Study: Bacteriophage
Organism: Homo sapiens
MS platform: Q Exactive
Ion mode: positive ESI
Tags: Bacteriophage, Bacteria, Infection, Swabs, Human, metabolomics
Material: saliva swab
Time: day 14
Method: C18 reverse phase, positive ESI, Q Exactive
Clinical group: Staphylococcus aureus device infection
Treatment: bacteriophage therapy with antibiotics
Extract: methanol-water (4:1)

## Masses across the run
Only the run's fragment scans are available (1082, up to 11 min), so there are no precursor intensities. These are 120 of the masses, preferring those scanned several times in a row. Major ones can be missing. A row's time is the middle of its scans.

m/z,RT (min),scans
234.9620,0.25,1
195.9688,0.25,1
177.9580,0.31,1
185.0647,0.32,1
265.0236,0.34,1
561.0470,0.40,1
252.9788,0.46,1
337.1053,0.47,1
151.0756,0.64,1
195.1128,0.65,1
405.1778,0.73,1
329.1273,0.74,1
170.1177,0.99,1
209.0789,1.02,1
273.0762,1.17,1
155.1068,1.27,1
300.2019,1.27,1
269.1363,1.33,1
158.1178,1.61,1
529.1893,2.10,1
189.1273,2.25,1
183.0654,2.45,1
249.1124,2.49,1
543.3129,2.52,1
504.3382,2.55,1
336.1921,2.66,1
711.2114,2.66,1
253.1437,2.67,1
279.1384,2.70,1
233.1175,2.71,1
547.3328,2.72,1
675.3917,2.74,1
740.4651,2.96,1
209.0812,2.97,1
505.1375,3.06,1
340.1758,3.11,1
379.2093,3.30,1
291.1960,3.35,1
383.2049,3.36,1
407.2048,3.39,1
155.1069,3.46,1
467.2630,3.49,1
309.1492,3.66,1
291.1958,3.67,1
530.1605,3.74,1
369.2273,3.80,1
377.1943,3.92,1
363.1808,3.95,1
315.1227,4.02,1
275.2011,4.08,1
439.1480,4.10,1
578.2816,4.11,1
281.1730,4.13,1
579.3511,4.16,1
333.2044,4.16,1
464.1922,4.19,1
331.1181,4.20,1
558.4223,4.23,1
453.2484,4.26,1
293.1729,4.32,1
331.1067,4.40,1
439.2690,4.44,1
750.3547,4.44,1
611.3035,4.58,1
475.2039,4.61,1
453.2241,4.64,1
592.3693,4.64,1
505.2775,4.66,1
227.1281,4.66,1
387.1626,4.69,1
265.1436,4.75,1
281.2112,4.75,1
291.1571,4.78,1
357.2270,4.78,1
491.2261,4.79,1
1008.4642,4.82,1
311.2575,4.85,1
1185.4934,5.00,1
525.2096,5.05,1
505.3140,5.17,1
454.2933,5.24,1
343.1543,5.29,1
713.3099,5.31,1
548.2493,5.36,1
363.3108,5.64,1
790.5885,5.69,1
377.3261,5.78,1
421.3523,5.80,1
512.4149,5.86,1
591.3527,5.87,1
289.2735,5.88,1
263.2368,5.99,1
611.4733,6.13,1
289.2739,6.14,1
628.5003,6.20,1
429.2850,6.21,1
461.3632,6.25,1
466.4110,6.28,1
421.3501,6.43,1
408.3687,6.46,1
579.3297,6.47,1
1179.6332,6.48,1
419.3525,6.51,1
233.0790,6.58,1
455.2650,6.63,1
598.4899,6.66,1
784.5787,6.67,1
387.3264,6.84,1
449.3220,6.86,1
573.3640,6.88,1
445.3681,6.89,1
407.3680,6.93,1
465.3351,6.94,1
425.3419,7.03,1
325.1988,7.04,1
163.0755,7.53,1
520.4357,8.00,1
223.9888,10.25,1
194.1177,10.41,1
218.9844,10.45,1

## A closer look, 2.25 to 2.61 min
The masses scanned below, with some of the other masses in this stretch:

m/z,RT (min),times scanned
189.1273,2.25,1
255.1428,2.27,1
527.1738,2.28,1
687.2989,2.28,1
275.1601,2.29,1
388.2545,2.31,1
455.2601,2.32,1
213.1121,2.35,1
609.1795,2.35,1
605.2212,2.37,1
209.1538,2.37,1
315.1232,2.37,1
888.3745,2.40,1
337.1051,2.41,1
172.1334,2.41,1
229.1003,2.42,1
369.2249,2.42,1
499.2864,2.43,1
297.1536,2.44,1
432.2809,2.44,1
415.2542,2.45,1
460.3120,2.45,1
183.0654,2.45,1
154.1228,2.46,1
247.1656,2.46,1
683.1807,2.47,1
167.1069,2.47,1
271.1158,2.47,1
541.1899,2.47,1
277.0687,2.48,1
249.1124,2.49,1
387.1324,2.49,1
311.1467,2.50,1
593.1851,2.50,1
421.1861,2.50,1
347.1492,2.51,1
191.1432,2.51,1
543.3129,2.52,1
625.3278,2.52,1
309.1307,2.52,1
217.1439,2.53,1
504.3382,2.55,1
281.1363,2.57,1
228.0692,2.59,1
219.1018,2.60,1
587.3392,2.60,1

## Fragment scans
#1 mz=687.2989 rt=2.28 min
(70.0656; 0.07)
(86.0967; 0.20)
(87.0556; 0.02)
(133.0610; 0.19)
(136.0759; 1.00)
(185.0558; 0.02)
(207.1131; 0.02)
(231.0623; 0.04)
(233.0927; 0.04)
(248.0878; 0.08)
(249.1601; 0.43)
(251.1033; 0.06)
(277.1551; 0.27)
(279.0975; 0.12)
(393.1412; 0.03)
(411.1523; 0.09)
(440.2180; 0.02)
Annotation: Ion C32H43N6O11+, likely [M+H]+ of C32H42N6O11; structure open.
Peaks: 411.1523 = C17H23N4O8+; 279.0975 = C13H15N2O5+; 277.1551 = C15H21N2O3+; 251.1033 = C12H15N2O4+; 249.1601 = C14H21N2O2+; 248.0878 = C8H14N3O6+; 233.0927 = C12H13N2O3+; 136.0759 = C8H10NO+; 133.0610 = C4H9N2O3+; 86.0967 = C5H12N+; 70.0656 = C4H8N+

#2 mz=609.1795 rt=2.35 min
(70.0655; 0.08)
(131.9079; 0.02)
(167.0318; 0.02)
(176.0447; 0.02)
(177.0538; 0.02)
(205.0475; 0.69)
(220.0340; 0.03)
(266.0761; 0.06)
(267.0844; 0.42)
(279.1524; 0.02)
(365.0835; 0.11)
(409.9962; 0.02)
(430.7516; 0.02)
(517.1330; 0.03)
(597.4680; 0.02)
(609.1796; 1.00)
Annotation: Small ions: 70.0655 C4H8N+. Ranked ion formulas (unconfirmed): C31H28F3N4O4S+, score 0.14.

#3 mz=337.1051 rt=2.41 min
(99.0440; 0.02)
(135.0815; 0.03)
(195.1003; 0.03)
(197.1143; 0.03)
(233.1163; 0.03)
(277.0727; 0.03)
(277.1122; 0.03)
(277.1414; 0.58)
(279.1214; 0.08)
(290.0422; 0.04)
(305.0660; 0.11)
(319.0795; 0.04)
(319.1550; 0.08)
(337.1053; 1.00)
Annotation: Composition C18H18NaO5+; not identified further. This ion alone may not settle the call.

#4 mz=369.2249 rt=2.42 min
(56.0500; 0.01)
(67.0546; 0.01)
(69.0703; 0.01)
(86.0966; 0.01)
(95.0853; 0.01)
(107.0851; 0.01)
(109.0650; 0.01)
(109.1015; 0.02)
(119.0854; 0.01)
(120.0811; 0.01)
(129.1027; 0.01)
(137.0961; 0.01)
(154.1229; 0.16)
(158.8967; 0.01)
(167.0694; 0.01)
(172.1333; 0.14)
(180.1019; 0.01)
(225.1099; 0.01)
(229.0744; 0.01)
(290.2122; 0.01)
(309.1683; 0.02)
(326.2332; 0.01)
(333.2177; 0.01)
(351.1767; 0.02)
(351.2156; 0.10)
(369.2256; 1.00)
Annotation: Tentative composition C18H34NaO6+. This scan alone may not settle the call.

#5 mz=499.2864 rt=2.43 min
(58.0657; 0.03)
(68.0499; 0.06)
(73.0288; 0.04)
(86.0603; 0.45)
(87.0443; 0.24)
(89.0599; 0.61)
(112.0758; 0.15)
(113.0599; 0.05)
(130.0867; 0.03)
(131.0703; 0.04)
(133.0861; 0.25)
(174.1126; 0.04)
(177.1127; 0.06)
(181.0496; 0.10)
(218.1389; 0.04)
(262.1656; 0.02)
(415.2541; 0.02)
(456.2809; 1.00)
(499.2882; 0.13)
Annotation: Mass differences fit HNCO to 456.2809. Small ions: 133.0861 C6H13O3+, 112.0758 C6H10NO+, 89.0599 C4H9O2+, 87.0443 C4H7O2+, 86.0603 C4H8NO+, 68.0499 C4H6N+. Possible markers: 133.0861 (polyethylene glycol unit), 89.0599 (polyethylene glycol unit). Ranked ion formulas (unconfirmed): C21H43N2O11+, score 0.36.

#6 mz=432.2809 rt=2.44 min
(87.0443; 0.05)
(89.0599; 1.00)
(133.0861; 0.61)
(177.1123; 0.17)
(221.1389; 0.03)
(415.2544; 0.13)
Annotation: Likely Nonaethylene glycol, OCCOCCOCCOCCOCCOCCOCCOCCOCCO (C18H38O10, [M+NH4]+).
Peaks: 415.2544 = C18H39O10+ loss of NH3; 177.1123 = C8H17O4+ from *CCOCCOCCOCCO; 133.0861 = C6H13O3+ from *CCOCCOCCO; 89.0599 = C4H9O2+ from *CCOCCO; 87.0443 = C4H7O2+
Candidates for C18H38O10 [M+NH4]+, with the chance of each: Nonaethylene glycol, OCCOCCOCCOCCOCCOCCOCCOCCOCCO (88%); something else (12%)

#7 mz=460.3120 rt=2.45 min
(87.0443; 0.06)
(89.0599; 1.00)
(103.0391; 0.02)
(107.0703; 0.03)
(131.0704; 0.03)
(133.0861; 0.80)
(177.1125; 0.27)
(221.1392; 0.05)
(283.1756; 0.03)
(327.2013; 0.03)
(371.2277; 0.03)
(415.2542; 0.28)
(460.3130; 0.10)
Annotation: [M+NH4]+ of C20H42O10; best candidate, uncertain: PEG-10EO, CCOCCOCCOCCOCCOCCOCCOCCOCCOCCO. Class: Organooxygen compounds.
Peaks: 460.3130 = C20H46NO10+ (precursor); 415.2542 = C18H39O10+ loss of C2H7N; 221.1392 = C10H21O5+; 177.1125 = C8H17O4+; 133.0861 = C6H13O3+; 89.0599 = C4H9O2+; 87.0443 = C4H7O2+
Candidates for C20H42O10 [M+NH4]+, with the chance of each: PEG-10EO, CCOCCOCCOCCOCCOCCOCCOCCOCCOCCO (55%); something else (45%)

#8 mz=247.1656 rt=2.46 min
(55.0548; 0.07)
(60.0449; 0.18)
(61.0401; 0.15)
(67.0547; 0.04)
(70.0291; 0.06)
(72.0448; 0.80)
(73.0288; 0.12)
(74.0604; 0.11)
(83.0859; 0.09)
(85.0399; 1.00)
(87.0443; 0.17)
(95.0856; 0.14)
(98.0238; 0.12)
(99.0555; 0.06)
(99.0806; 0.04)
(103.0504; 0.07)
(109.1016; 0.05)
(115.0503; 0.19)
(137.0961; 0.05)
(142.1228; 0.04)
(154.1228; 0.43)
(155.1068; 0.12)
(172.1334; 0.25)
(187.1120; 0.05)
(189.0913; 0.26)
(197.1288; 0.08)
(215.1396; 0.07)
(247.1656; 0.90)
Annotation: Tentative composition C11H23N2O4+.
Peaks: 247.1656 = C11H23N2O4+ (precursor); 215.1396 = C10H19N2O3+ loss of CH4O; 197.1288 = C10H17N2O2+; 172.1334 = C9H18NO2+ loss of C2H5NO2; 155.1068 = C9H15O2+ loss of C2H8N2O2; 154.1228 = C9H16NO+ loss of C2H7NO3; 137.0961 = C9H13O+; 115.0503 = C4H7N2O2+ loss of C7H16O2; 109.1016 = C8H13+ loss of C3H10N2O4; 103.0504 = C3H7N2O2+ loss of C8H16O2; 99.0806 = C6H11O+ loss of C5H12N2O3; 99.0555 = C4H7N2O+ loss of C7H16O3; 98.0238 = C4H4NO2+; 95.0856 = C7H11+ loss of C4H12N2O4; 85.0399 = C3H5N2O+ loss of C8H18O3; 83.0859 = C6H11+ loss of C5H12N2O4; 74.0604 = C3H8NO+ loss of C8H15NO3; 73.0288 = C3H5O2+ loss of C8H18N2O2; 72.0448 = C3H6NO+ loss of C8H17NO3; 70.0291 = C3H4NO+ loss of C8H19NO3; 67.0547 = C5H7+ loss of C6H16N2O4; 60.0449 = C2H6NO+ loss of C9H17NO3; 55.0548 = C4H7+ loss of C7H16N2O4

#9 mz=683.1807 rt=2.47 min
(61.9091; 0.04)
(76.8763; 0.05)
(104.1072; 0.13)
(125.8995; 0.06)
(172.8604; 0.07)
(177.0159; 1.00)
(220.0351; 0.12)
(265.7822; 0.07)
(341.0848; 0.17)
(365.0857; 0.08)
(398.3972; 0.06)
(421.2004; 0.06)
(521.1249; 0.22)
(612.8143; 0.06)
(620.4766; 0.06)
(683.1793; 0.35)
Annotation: Ion C28H36NaO18+, likely [M+Na]+ of C28H36O18; structure open.
Peaks: 683.1793 = C28H36NaO18+ (precursor); 365.0857 = C15H18NaO9+; 341.0848 = C13H18NaO9+; 220.0351 = C9H9NaO5+•; 177.0159 = C7H6NaO4+
Candidates for C28H36O18 [M+Na]+, with the chance of each: COc1cc(C(=O)OCC2OC(Oc3cc(O)c(OC4OC(CO)C(O)C(O)C4O)c(OC)c3)C(O)C(O)C2O)cc(OC)c1O (in silico) (14%); COc1cc(C(=O)OCC2OC(Oc3c(O)cc(OC4OC(CO)C(O)C(O)C4O)cc3OC)C(O)C(O)C2O)cc(OC)c1O (in silico) (3%); something else (83%)

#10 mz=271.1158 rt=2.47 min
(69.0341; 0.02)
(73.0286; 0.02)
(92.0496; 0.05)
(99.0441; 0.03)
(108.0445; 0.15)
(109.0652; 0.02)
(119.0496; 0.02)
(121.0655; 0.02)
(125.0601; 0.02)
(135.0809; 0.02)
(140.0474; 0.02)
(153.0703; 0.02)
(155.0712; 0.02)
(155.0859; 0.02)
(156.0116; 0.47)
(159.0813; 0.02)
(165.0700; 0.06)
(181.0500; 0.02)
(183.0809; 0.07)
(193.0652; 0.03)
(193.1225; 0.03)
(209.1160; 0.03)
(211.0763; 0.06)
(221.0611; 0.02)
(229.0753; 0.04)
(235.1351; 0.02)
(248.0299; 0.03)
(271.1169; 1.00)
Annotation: Small ions: 135.0809 C9H11O+, 108.0445 C6H6NO+, 99.0441 C5H7O2+, 92.0496 C6H6N+.

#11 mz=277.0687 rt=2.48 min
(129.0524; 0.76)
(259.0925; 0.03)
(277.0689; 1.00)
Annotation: [M+Na]+ of C12H14O6; best candidate, uncertain: 2-[2-(2-hydroxyethoxy)ethoxycarbonyl]benzoic acid, O=C(O)c1ccccc1C(=O)OCCOCCO. Class: Benzene and substituted derivatives.
Peaks: 277.0689 = C12H14NaO6+ (precursor); 129.0524 = C4H10NaO3+ loss of C8H4O3
Candidates for C12H14O6 [M+Na]+, with the chance of each: 2-[2-(2-hydroxyethoxy)ethoxycarbonyl]benzoic acid, O=C(O)c1ccccc1C(=O)OCCOCCO (55%); something else (45%)

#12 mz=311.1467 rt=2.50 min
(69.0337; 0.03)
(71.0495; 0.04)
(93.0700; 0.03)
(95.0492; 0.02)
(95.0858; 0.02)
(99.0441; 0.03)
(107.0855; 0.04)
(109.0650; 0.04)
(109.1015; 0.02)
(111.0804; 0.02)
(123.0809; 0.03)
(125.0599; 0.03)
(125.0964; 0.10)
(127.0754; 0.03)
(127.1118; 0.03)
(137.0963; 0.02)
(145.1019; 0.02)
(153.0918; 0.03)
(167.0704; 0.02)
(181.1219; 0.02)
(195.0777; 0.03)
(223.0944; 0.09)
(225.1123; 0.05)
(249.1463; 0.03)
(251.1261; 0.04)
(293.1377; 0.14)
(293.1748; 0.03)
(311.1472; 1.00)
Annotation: Ion C14H24NaO6+, likely [M+Na]+ of C14H24O6; structure open.
Peaks: 311.1472 = C14H24NaO6+ (precursor); 251.1261 = C12H20NaO4+ loss of C2H4O2; 249.1463 = C13H22NaO3+ loss of CH2O3; 225.1123 = C12H17O4+; 223.0944 = C10H16NaO4+ loss of C4H8O2; 181.1219 = C11H17O2+ loss of C3H7NaO4; 167.0704 = C9H11O3+; 153.0918 = C9H13O2+ loss of C5H11NaO4; 145.1019 = C11H13+; 137.0963 = C9H13O+ loss of C5H11NaO5; 127.1118 = C8H15O+ loss of C6H9NaO5; 127.0754 = C7H11O2+ loss of C7H13NaO4; 125.0964 = C8H13O+ loss of C6H11NaO5; 125.0599 = C7H9O2+ loss of C7H15NaO4; 123.0809 = C8H11O+ loss of C6H13NaO5; 111.0804 = C7H11O+; 109.1015 = C8H13+; 109.0650 = C7H9O+; 107.0855 = C8H11+; 99.0441 = C5H7O2+; 95.0858 = C7H11+; 95.0492 = C6H7O+; 93.0700 = C7H9+; 71.0495 = C4H7O+; 69.0337 = C4H5O+

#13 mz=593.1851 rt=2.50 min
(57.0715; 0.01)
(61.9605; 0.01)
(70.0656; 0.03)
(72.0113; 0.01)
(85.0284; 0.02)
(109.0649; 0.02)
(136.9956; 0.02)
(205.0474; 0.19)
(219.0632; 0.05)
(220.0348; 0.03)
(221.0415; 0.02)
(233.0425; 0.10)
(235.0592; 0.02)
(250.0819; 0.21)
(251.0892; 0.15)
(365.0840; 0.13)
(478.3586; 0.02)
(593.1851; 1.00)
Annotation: Small ions: 109.0649 C7H9O+, 85.0284 C4H5O2+, 70.0656 C4H8N+.

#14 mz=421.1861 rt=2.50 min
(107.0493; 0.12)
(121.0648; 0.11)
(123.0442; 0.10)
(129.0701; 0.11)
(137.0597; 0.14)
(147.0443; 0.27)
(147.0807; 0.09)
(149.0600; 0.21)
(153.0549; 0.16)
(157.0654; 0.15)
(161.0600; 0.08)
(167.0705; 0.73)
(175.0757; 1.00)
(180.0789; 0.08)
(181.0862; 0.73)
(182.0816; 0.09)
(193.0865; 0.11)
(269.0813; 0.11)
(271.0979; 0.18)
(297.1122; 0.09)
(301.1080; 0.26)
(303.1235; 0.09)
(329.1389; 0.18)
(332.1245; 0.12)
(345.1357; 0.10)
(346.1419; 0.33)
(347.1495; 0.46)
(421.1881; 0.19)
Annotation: Ion C22H29O8+, likely [M+H]+ of C22H28O8; structure open.
Peaks: 421.1881 = C22H29O8+ (precursor); 347.1495 = C19H23O6+ loss of C3H6O2; 346.1419 = C19H22O6+•; 329.1389 = C19H21O5+ loss of C3H8O3; 303.1235 = C17H19O5+ loss of C5H10O3; 301.1080 = C17H17O5+ loss of C5H12O3; 193.0865 = C11H13O3+; 181.0862 = C10H13O3+; 175.0757 = C11H11O2+; 167.0705 = C9H11O3+; 161.0600 = C10H9O2+; 157.0654 = C11H9O+; 153.0549 = C8H9O3+; 149.0600 = C9H9O2+; 147.0807 = C10H11O+; 147.0443 = C9H7O2+; 137.0597 = C8H9O2+; 129.0701 = C10H9+; 123.0442 = C7H7O2+; 121.0648 = C8H9O+; 107.0493 = C7H7O+

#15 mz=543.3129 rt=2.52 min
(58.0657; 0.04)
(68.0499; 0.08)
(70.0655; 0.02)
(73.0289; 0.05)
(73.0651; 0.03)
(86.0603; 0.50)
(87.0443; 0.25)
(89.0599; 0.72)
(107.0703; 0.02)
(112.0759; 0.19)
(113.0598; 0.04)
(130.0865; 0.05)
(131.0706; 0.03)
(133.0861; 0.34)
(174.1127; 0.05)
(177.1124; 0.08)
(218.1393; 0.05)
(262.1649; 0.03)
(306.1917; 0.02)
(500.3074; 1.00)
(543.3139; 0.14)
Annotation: Mass differences fit HNCO to 500.3074. Small ions: 133.0861 C6H13O3+, 112.0759 C6H10NO+, 89.0599 C4H9O2+, 87.0443 C4H7O2+, 86.0603 C4H8NO+, 68.0499 C4H6N+. Possible markers: 133.0861 (polyethylene glycol unit), 89.0599 (polyethylene glycol unit). Ranked ion formulas (unconfirmed): C23H47N2O12+, score 0.38.

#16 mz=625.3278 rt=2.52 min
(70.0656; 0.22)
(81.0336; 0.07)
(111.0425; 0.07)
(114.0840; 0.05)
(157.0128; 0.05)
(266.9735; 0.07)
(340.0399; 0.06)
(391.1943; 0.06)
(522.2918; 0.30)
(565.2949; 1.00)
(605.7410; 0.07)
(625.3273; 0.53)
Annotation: Small ions: 81.0336 C5H5O+, 70.0656 C4H8N+. Possible markers: 70.0656 (proline immonium).

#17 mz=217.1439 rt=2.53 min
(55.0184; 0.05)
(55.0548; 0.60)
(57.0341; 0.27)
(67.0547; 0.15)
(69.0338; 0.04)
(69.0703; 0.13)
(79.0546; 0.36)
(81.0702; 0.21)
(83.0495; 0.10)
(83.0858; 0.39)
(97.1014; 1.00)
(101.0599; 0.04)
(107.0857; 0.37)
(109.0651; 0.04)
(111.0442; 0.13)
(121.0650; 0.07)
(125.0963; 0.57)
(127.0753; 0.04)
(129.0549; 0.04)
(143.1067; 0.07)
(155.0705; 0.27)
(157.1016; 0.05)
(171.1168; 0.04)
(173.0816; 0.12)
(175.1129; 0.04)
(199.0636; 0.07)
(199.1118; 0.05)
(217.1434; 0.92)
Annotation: Tentatively the lipid MG 8:0;O (C11H22O5, [M+H-H2O]+).
Peaks: 217.1434 = C11H21O4+ (precursor); 173.0816 = C8H13O4+ loss of C3H8; 155.0705 = C8H11O3+; 143.1067 = C8H15O2+ loss of C3H6O2; 129.0549 = C6H9O3+ loss of C5H12O; 125.0963 = C8H13O+ loss of C3H8O3; 121.0650 = C8H9O+; 111.0442 = C6H7O2+; 107.0857 = C8H11+; 97.1014 = C7H13+ loss of C4H8O4; 83.0858 = C6H11+ loss of C5H10O4; 83.0495 = C5H7O+ loss of C6H14O3; 81.0702 = C6H9+ loss of C5H12O4; 79.0546 = C6H7+; 69.0703 = C5H9+ loss of C6H12O4; 69.0338 = C4H5O+ loss of C7H16O3; 67.0547 = C5H7+ loss of C6H14O4; 57.0341 = C3H5O+ loss of C8H16O3; 55.0548 = C4H7+ loss of C7H14O4; 55.0184 = C3H3O+ loss of C8H18O3

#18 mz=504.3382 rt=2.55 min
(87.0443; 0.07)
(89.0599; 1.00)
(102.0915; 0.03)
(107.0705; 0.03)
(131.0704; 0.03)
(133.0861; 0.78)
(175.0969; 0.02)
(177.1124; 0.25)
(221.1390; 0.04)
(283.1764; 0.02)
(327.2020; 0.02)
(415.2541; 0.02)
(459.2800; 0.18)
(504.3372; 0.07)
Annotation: [M+NH4]+ of C22H46O11; best candidate, uncertain: CCOCCOCCOCCOCCOCCOCCOCCOCCOCCOCCO.
Peaks: 504.3372 = C22H50NO11+ (precursor); 459.2800 = C20H43O11+ loss of C2H7N; 177.1124 = C8H17O4+; 133.0861 = C6H13O3+; 89.0599 = C4H9O2+; 87.0443 = C4H7O2+
Candidates for C22H46O11 [M+NH4]+, with the chance of each: CCOCCOCCOCCOCCOCCOCCOCCOCCOCCOCCO (64%); OCCOCCOCCOCCOCCCCOCCOCCOCCOCCOCCO (3%); something else (33%)

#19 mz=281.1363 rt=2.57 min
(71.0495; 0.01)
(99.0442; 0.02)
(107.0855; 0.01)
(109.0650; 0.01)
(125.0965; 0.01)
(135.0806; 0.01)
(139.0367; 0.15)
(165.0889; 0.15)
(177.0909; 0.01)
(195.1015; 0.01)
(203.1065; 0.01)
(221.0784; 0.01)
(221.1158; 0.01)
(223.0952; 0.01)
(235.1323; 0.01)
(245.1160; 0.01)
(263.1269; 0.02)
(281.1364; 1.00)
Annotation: Ion C13H22NaO5+, likely [M+Na]+ of C13H22O5; structure open.
Peaks: 281.1364 = C13H22NaO5+ (precursor); 223.0952 = C10H16NaO4+ loss of C3H6O; 221.1158 = C11H18NaO3+ loss of C2H4O2; 221.0784 = C10H14NaO4+ loss of C3H8O; 195.1015 = C11H15O3+; 165.0889 = C8H14NaO2+ loss of C5H8O3; 139.0367 = C5H8NaO3+ loss of C8H14O2; 135.0806 = C9H11O+; 125.0965 = C8H13O+ loss of C5H9NaO4; 109.0650 = C7H9O+ loss of C6H13NaO4; 107.0855 = C8H11+ loss of C5H11NaO5; 99.0442 = C5H7O2+ loss of C8H15NaO3; 71.0495 = C4H7O+

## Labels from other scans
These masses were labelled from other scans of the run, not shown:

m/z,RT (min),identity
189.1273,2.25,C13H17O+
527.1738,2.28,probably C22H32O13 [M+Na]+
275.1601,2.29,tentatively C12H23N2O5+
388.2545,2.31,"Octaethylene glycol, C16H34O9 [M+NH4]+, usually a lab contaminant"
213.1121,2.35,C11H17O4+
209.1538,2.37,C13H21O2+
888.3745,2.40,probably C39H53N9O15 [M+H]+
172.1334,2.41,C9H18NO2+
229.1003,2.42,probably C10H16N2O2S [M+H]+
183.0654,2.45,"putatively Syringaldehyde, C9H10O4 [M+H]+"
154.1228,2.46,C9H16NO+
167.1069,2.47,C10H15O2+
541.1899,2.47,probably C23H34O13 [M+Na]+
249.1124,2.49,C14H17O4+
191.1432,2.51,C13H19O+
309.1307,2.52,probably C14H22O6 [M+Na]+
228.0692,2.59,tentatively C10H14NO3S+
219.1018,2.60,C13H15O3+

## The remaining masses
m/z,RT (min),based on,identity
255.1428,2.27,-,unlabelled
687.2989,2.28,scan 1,probably C32H42N6O11 [M+H]+
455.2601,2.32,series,"probably a PEG-type polymer or detergent, one of a series with steps of C2H4O"
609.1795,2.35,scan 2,unlabelled
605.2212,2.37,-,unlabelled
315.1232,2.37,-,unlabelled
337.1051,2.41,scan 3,probably C18H18NaO5+
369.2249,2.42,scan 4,tentatively C18H34NaO6+
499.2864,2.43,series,"probably a PEG-type polymer or detergent, one of a series with steps of C2H4O"
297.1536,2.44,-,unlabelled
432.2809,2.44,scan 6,"likely Nonaethylene glycol, C18H38O10 [M+NH4]+, usually a lab contaminant"
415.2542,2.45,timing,"probably [M+H]+ of the molecule that gives 432.2809 (likely Nonaethylene glycol), usually a lab contaminant"
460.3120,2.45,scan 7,"tentatively PEG-10EO, C20H42O10 [M+NH4]+, usually a lab contaminant"
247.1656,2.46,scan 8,tentatively C11H23N2O4+
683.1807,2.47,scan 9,probably C28H36O18 [M+Na]+
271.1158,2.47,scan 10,unlabelled
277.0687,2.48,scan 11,"tentatively 2-[2-(2-hydroxyethoxy)ethoxycarbonyl]benzoic acid, C12H14O6 [M+Na]+, usually a lab contaminant"
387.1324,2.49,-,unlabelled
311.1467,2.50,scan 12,probably C14H24O6 [M+Na]+
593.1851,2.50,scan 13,unlabelled
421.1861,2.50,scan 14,probably C22H28O8 [M+H]+
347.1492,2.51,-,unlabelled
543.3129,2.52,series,"probably a PEG-type polymer or detergent, one of a series with steps of C2H4O"
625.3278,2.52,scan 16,unlabelled
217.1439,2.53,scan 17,"tentatively MG 8:0;O, C11H22O5 [M+H-H2O]+"
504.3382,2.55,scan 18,"tentatively CCOCCOCCOCCOCCOCCOCCOCCOCCOCCOCCO, C22H46O11 [M+NH4]+, usually a lab contaminant"
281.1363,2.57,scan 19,probably C13H22O5 [M+Na]+
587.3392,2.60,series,"probably a PEG-type polymer or detergent, one of a series with steps of C2H4O"

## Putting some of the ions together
- At 2.44 min, 2 masses probably come from one molecule, likely Nonaethylene glycol (C18H38O10), usually a lab contaminant: 432.2809 [M+NH4]+ and 415.2542 [M+H]+.